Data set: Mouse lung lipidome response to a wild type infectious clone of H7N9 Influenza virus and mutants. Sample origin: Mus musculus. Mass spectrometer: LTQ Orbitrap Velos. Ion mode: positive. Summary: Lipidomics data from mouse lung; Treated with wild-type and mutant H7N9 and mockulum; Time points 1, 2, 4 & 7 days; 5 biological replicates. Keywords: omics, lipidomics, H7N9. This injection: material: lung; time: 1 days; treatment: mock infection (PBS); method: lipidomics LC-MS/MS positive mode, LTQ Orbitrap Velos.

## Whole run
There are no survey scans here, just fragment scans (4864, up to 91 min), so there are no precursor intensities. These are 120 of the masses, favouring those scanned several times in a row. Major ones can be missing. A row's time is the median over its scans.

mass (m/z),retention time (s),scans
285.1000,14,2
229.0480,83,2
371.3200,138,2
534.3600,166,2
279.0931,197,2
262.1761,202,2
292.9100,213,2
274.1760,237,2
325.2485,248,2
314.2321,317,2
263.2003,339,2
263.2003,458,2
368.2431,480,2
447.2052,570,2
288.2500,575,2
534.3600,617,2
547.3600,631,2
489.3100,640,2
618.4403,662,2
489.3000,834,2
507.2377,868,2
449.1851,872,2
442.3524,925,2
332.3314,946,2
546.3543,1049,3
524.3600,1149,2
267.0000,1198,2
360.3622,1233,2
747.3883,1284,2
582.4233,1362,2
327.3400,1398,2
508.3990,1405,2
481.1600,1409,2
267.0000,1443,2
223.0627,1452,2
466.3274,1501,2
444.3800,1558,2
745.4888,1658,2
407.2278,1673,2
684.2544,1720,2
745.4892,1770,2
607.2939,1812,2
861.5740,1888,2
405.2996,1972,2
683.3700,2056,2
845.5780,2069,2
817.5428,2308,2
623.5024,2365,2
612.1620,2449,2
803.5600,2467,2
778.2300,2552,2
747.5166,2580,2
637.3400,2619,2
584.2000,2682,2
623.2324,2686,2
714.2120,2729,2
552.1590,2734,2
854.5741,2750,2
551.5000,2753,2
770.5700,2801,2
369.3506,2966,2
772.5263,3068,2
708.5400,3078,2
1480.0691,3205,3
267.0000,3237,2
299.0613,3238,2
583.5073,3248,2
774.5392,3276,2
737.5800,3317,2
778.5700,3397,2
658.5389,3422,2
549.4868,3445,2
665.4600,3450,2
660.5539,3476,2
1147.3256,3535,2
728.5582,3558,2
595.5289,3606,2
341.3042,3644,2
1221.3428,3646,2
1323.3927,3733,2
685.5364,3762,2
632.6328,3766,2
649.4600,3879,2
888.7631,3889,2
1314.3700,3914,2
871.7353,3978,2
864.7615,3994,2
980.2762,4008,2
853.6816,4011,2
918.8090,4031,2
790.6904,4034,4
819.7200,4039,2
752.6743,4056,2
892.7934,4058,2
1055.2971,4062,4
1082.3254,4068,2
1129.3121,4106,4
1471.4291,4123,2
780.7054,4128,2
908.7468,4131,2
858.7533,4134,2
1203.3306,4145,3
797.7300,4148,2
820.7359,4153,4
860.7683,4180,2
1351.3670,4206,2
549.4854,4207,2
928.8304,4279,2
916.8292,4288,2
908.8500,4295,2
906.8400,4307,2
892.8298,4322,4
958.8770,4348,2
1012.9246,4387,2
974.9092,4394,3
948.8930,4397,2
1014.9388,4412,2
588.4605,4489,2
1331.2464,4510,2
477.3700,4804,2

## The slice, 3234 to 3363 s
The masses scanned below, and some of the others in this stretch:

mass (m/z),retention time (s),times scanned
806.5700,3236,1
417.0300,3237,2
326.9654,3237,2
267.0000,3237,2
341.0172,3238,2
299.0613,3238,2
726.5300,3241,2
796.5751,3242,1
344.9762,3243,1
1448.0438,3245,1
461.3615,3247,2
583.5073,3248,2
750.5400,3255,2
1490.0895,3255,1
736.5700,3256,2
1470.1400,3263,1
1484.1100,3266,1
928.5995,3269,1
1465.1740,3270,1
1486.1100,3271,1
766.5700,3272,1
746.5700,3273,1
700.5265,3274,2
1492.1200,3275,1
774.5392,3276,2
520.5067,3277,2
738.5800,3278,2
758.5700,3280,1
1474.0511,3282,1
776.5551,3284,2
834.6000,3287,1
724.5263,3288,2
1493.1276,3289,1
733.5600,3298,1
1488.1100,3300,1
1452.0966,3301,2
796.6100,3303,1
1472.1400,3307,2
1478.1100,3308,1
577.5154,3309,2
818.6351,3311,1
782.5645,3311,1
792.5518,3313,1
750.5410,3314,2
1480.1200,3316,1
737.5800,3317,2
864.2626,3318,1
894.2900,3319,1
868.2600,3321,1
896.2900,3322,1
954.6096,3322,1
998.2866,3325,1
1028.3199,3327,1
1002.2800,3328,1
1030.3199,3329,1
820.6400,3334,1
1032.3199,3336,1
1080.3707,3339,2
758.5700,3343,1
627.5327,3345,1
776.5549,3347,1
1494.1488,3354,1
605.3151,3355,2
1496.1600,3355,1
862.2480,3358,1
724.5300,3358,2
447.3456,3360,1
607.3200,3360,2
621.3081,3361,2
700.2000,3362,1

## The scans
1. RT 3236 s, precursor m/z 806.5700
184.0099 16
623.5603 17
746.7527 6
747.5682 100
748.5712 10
Ion formula probably C46H81NO8P+. A better scan would help confirm this. Estimated probability 0.71.
Assigned peaks:
  747.5682 C45H80O6P+ loss of CHNO2
  623.5603 C39H75O5+ loss of C7H6NO3P

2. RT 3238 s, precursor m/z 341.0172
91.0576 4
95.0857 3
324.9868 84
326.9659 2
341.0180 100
Tentative formulas, best first: C14H14ClN2O2S2+ 0.52. Top candidate: [M+H]+ of C14H13ClN2O2S2.

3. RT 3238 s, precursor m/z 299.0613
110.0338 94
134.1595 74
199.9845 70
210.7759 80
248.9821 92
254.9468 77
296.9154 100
Likely inorganic or metal-containing ion. Estimated probability 0.65.

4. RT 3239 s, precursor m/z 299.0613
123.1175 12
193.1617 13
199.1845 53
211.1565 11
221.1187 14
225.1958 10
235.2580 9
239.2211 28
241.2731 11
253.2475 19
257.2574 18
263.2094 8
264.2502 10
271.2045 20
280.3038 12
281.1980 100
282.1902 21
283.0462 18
Unassigned.

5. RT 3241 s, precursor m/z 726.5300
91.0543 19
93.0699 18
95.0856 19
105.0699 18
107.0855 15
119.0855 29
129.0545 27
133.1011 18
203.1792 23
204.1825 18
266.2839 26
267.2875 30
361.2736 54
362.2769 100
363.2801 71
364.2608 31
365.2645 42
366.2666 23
Low-mass fragments fit 133.1011 C10H13+, 129.0545 C6H9O3+, 119.0855 C9H11+, 107.0855 C8H11+, 105.0699 C8H9+, 95.0856 C7H11+, 93.0699 C7H9+, 91.0543 C7H7+.

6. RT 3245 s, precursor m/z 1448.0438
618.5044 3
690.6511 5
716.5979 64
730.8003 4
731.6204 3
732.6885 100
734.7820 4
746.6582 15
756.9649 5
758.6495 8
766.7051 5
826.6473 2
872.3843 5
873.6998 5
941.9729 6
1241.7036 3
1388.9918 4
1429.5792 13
Ion formula probably C82H149N2O14P2+. This ion alone may not settle the call. Some main peaks are unassigned, so the spectrum may be mixed.

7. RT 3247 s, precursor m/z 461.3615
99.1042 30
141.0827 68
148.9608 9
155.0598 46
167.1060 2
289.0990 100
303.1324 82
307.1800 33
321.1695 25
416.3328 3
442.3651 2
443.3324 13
Ion formula C29H49O4+; adduct and structure open. A better scan would help confirm this. Some main peaks are unassigned, so the spectrum may be mixed.

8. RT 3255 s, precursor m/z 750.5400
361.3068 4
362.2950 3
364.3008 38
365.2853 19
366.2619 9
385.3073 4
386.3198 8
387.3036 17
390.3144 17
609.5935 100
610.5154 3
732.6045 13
Ion formula probably C43H77NO7P+. A better scan would help confirm this. Some main peaks are unassigned, so the spectrum may be mixed.

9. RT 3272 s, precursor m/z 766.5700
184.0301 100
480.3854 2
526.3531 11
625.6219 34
Ion formula probably C44H81NO7P+. A better scan would help confirm this. Estimated probability 0.69.

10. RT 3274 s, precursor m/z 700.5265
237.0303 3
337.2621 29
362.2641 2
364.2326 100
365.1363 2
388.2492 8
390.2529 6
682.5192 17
Ion formula C39H75NO7P+; adduct and structure open. A better scan would help confirm this.

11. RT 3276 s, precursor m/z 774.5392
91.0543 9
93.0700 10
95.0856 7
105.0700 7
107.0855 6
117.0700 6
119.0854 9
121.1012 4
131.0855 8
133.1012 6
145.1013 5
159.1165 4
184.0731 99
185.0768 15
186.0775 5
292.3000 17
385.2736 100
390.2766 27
Ion formula C45H77NO7P+; adduct and structure open. Estimated probability 0.99.
Assigned peaks:
  390.2766 C20H41NO4P+
  385.2736 C25H37O3+
  292.3000 C20H38N+
  184.0731 C5H15NO4P+
  159.1165 C12H15+
  145.1013 C11H13+
  133.1012 C10H13+
  131.0855 C10H11+
  119.0854 C9H11+
  117.0700 C9H9+
  107.0855 C8H11+
  105.0700 C8H9+
  95.0856 C7H11+
  93.0700 C7H9+
  91.0543 C7H7+

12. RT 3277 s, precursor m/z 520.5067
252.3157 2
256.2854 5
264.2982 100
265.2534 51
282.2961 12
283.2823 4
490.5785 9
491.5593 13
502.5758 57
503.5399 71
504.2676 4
Ion formula C34H66NO2+; adduct and structure open. A better scan would help confirm this. Some main peaks are unassigned, so the spectrum may be mixed.

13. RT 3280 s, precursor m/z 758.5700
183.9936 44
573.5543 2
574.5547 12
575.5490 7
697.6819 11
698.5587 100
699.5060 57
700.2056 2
Ion formula probably C42H81NO8P+. A better scan would help confirm this.

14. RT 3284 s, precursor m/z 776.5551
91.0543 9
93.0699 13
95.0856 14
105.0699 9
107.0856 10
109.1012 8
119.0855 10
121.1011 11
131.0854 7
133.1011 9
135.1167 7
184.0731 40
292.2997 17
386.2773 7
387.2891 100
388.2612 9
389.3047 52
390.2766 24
Ion formula C45H79NO7P+; adduct and structure open. Estimated probability 1.00.
Assigned peaks:
  390.2766 C20H41NO4P+
  389.3047 C25H41O3+
  388.2612 C20H39NO4P+
  387.2891 C25H39O3+
  292.2997 C20H38N+
  184.0731 C5H15NO4P+
  135.1167 C10H15+
  133.1011 C10H13+
  131.0854 C10H11+
  121.1011 C9H13+
  119.0855 C9H11+
  109.1012 C8H13+
  107.0856 C8H11+
  105.0699 C8H9+
  95.0856 C7H11+
  93.0699 C7H9+
  91.0543 C7H7+

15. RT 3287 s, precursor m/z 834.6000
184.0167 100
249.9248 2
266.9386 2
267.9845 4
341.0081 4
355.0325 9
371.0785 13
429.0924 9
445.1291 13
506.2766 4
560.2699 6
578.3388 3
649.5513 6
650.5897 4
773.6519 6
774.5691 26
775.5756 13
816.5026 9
A weak lead: PC 40:6, C48H84NO8P, [M+H]+. Estimated probability 0.56.
Assigned peaks:
  650.5897 C44H76NO2+ loss of C4H9O6P
  649.5513 C37H78O6P+ loss of C11H7NO2
  184.0167 C7H7NO3P+

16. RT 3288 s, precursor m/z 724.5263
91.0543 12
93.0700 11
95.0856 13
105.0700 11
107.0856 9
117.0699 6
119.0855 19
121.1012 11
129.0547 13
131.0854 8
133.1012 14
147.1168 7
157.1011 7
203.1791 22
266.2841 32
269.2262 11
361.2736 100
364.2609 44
Ion formula C41H75NO7P+; adduct and structure open. Estimated probability 1.00.
Assigned peaks:
  364.2609 C18H39NO4P+
  361.2736 C23H37O3+
  269.2262 C20H29+
  266.2841 C18H36N+
  203.1791 C15H23+
  157.1011 C12H13+
  147.1168 C11H15+
  133.1012 C10H13+
  131.0854 C10H11+
  129.0547 C6H9O3+
  121.1012 C9H13+
  119.0855 C9H11+
  117.0699 C9H9+
  107.0856 C8H11+
  105.0700 C8H9+
  95.0856 C7H11+
  93.0700 C7H9+
  91.0543 C7H7+

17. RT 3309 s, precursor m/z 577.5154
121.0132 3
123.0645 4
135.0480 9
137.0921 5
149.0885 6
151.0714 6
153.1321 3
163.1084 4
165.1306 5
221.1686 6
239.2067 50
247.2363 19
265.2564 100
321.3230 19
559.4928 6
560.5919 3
Ion formula C37H69O4+; adduct and structure open. A better scan would help confirm this.

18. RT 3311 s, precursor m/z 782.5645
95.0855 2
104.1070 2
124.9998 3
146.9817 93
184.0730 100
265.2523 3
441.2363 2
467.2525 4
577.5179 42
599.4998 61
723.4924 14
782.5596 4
Ion formula C42H82NNaO8P+; adduct and structure open. Estimated probability 0.97.
Assigned peaks:
  782.5596 precursor
  723.4924 C39H73NaO8P+ loss of C3H9N
  599.4998 C37H68NaO4+ loss of C5H14NO4P
  467.2525 C23H41NaO6P+
  146.9817 C2H5NaO4P+

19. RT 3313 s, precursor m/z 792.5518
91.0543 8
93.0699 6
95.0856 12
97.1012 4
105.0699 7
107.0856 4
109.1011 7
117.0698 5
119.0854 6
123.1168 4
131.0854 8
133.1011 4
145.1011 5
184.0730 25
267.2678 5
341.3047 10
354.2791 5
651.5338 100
Ion formula C45H79NO8P+; adduct and structure open. Estimated probability 1.00.
Assigned peaks:
  651.5338 C43H71O4+ loss of C2H8NO4P
  354.2791 C24H36NO+
  341.3047 C21H41O3+
  267.2678 C18H35O+
  184.0730 C5H15NO4P+
  145.1011 C11H13+
  133.1011 C10H13+
  131.0854 C10H11+
  123.1168 C9H15+
  119.0854 C9H11+
  117.0698 C9H9+
  109.1011 C8H13+
  107.0856 C8H11+
  105.0699 C8H9+
  97.1012 C7H13+
  95.0856 C7H11+
  93.0699 C7H9+
  91.0543 C7H7+

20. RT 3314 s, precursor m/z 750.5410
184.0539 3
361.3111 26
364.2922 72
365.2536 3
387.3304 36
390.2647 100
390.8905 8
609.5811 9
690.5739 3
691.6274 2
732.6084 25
Ion formula probably C43H77NO7P+. A better scan would help confirm this.

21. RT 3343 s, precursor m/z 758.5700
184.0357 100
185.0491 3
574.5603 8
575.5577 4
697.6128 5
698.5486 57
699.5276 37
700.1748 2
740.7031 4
Likely formula C42H80NO8P ([M+H]+, ion C42H81NO8P+). A better scan would help confirm this. Estimated probability 0.74.
Assigned peaks:
  698.5486 C40H77NO6P+ loss of C2H4O2
  184.0357 C8H8O5+•

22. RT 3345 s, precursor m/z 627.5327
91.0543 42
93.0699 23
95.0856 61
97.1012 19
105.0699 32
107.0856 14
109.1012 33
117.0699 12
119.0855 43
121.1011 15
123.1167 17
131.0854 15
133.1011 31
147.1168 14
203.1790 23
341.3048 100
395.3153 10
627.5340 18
Ion formula probably C41H71O4+.
Assigned peaks:
  627.5340 precursor
  395.3153 C24H43O4+
  341.3048 C21H41O3+
  203.1790 C15H23+
  147.1168 C11H15+
  133.1011 C10H13+
  131.0854 C10H11+
  123.1167 C9H15+
  121.1011 C9H13+
  119.0855 C9H11+
  117.0699 C9H9+
  109.1012 C8H13+
  107.0856 C8H11+
  105.0699 C8H9+
  97.1012 C7H13+
  95.0856 C7H11+
  93.0699 C7H9+
  91.0543 C7H7+

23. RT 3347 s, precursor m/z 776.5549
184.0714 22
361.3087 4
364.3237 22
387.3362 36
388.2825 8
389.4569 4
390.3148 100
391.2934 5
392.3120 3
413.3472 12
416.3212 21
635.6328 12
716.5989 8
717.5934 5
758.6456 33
Ion formula probably C45H79NO7P+. A better scan would help confirm this. Estimated probability 0.76.
Assigned peaks:
  361.3087 C24H41O2+

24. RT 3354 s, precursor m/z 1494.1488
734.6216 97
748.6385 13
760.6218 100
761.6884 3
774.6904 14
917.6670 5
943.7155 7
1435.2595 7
Ion formula probably C80H164N2NaO16P2+. This ion alone may not settle the call. Some main peaks are unassigned, so the spectrum may be mixed.

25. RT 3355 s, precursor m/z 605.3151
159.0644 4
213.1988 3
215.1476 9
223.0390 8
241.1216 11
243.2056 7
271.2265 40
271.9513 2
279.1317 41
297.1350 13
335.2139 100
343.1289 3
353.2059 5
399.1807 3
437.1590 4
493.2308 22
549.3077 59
[M+H]+ of C33H50O6P2, probably Bis (2,4-di-tert-butylphenyl) pentaerythritol diphosphite, CC(C)(C)c1ccc(OP2OCC3(CO2)COP(Oc2ccc(C(C)(C)C)cc2C(C)(C)C)OC3)c(C(C)(C)C)c1. A better scan would help confirm this. Estimated probability 0.73.
Structure candidates for C33H50O6P2 [M+H]+, most likely first:
  Bis (2,4-di-tert-butylphenyl) pentaerythritol diphosphite, CC(C)(C)c1ccc(OP2OCC3(CO2)COP(Oc2ccc(C(C)(C)C)cc2C(C)(C)C)OC3)c(C(C)(C)C)c1 0.73
  other 0.27
Assigned peaks:
  271.2265 C16H31O3+
  241.1216 C16H17O2+

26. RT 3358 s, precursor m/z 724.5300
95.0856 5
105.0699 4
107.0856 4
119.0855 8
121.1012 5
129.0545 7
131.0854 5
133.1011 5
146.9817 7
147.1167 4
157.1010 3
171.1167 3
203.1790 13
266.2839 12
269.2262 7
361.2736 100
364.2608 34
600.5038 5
Ion formula C41H75NO7P+; adduct and structure open. Estimated probability 1.00. Likely class: Glycerophospholipids.
Assigned peaks:
  364.2608 C18H39NO4P+
  361.2736 C23H37O3+
  269.2262 C20H29+
  266.2839 C18H36N+
  203.1790 C15H23+
  133.1011 C10H13+
  131.0854 C10H11+
  129.0545 C6H9O3+
  121.1012 C9H13+
  119.0855 C9H11+
  107.0856 C8H11+
  105.0699 C8H9+
  95.0856 C7H11+

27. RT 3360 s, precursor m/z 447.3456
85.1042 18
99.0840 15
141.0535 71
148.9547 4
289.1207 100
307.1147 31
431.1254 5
Ion formula probably C28H47O4+. A better scan would help confirm this. Some main peaks are unassigned, so the spectrum may be mixed.

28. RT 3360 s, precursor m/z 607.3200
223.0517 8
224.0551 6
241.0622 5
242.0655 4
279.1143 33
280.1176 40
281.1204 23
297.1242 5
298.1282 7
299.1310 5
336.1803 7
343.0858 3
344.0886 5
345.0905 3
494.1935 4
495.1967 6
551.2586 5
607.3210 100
Ion formula probably C33H51O6P2+. What was isolated is the M+2 isotope of that ion.

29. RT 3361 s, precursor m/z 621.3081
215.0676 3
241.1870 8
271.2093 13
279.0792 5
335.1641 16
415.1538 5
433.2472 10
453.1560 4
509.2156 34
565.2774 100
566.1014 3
Ion formula C33H51O7P2+; adduct and structure open. A better scan would help confirm this. Some main peaks are unassigned, so the spectrum may be mixed.

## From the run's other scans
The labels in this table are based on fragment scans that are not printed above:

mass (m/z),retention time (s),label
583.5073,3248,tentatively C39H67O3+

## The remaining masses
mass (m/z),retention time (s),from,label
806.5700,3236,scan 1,tentatively C46H81NO8P+
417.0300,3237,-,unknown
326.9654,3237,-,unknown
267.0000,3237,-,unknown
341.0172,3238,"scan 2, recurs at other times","unknown (perhaps background, or a peak's tail)"
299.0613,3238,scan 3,probably an inorganic or metal-containing ion
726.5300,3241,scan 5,unknown
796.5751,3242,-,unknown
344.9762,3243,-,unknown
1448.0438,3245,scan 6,tentatively C82H149N2O14P2+ (the spectrum may be mixed)
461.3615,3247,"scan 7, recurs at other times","probably C29H49O4+ (the spectrum may be mixed) (perhaps background, or a peak's tail)"
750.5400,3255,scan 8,tentatively C43H77NO7P+ (the spectrum may be mixed)
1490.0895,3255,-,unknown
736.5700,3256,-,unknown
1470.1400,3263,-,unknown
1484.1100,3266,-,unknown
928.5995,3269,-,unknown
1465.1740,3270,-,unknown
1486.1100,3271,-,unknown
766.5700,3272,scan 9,tentatively C44H81NO7P+
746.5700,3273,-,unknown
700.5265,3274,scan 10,probably C39H75NO7P+
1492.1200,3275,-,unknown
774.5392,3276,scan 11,C45H77NO7P+
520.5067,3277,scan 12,probably C34H66NO2+ (the spectrum may be mixed)
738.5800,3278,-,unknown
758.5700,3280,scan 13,tentatively C42H81NO8P+
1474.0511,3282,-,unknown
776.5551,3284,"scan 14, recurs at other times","C45H79NO7P+ (perhaps background, or a peak's tail)"
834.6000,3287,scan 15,"tentatively PC 40:6, C48H84NO8P [M+H]+"
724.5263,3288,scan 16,C41H75NO7P+
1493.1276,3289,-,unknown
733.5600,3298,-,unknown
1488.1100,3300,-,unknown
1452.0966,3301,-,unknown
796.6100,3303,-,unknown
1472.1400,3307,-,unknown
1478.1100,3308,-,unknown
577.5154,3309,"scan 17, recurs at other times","probably C37H69O4+ (perhaps background, or a peak's tail)"
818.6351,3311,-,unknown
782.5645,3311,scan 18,C42H82NNaO8P+
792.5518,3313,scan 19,C45H79NO8P+
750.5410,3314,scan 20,tentatively C43H77NO7P+
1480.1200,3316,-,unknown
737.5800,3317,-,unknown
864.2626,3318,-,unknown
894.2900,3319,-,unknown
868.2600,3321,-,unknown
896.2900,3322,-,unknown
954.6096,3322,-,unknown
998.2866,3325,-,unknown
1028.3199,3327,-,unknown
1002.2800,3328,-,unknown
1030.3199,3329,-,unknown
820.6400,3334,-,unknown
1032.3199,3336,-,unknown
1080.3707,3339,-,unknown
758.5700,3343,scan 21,probably C42H80NO8P [M+H]+
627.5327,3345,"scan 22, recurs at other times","tentatively C41H71O4+ (perhaps background, or a peak's tail)"
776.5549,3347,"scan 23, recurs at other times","tentatively C45H79NO7P+ (perhaps background, or a peak's tail)"
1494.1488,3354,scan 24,tentatively C80H164N2NaO16P2+ (the spectrum may be mixed)
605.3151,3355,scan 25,"likely Bis (2,4-di-tert-butylphenyl) pentaerythritol diphosphite, C33H50O6P2 [M+H]+, usually a lab contaminant"
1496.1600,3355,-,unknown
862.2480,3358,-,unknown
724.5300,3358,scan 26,C41H75NO7P+
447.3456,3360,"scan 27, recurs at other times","tentatively C28H47O4+ (the spectrum may be mixed) (perhaps background, or a peak's tail)"
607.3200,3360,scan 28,perhaps an isotope peak of C33H51O6P2+
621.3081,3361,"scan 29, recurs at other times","probably C33H51O7P2+ (the spectrum may be mixed) (perhaps background, or a peak's tail)"
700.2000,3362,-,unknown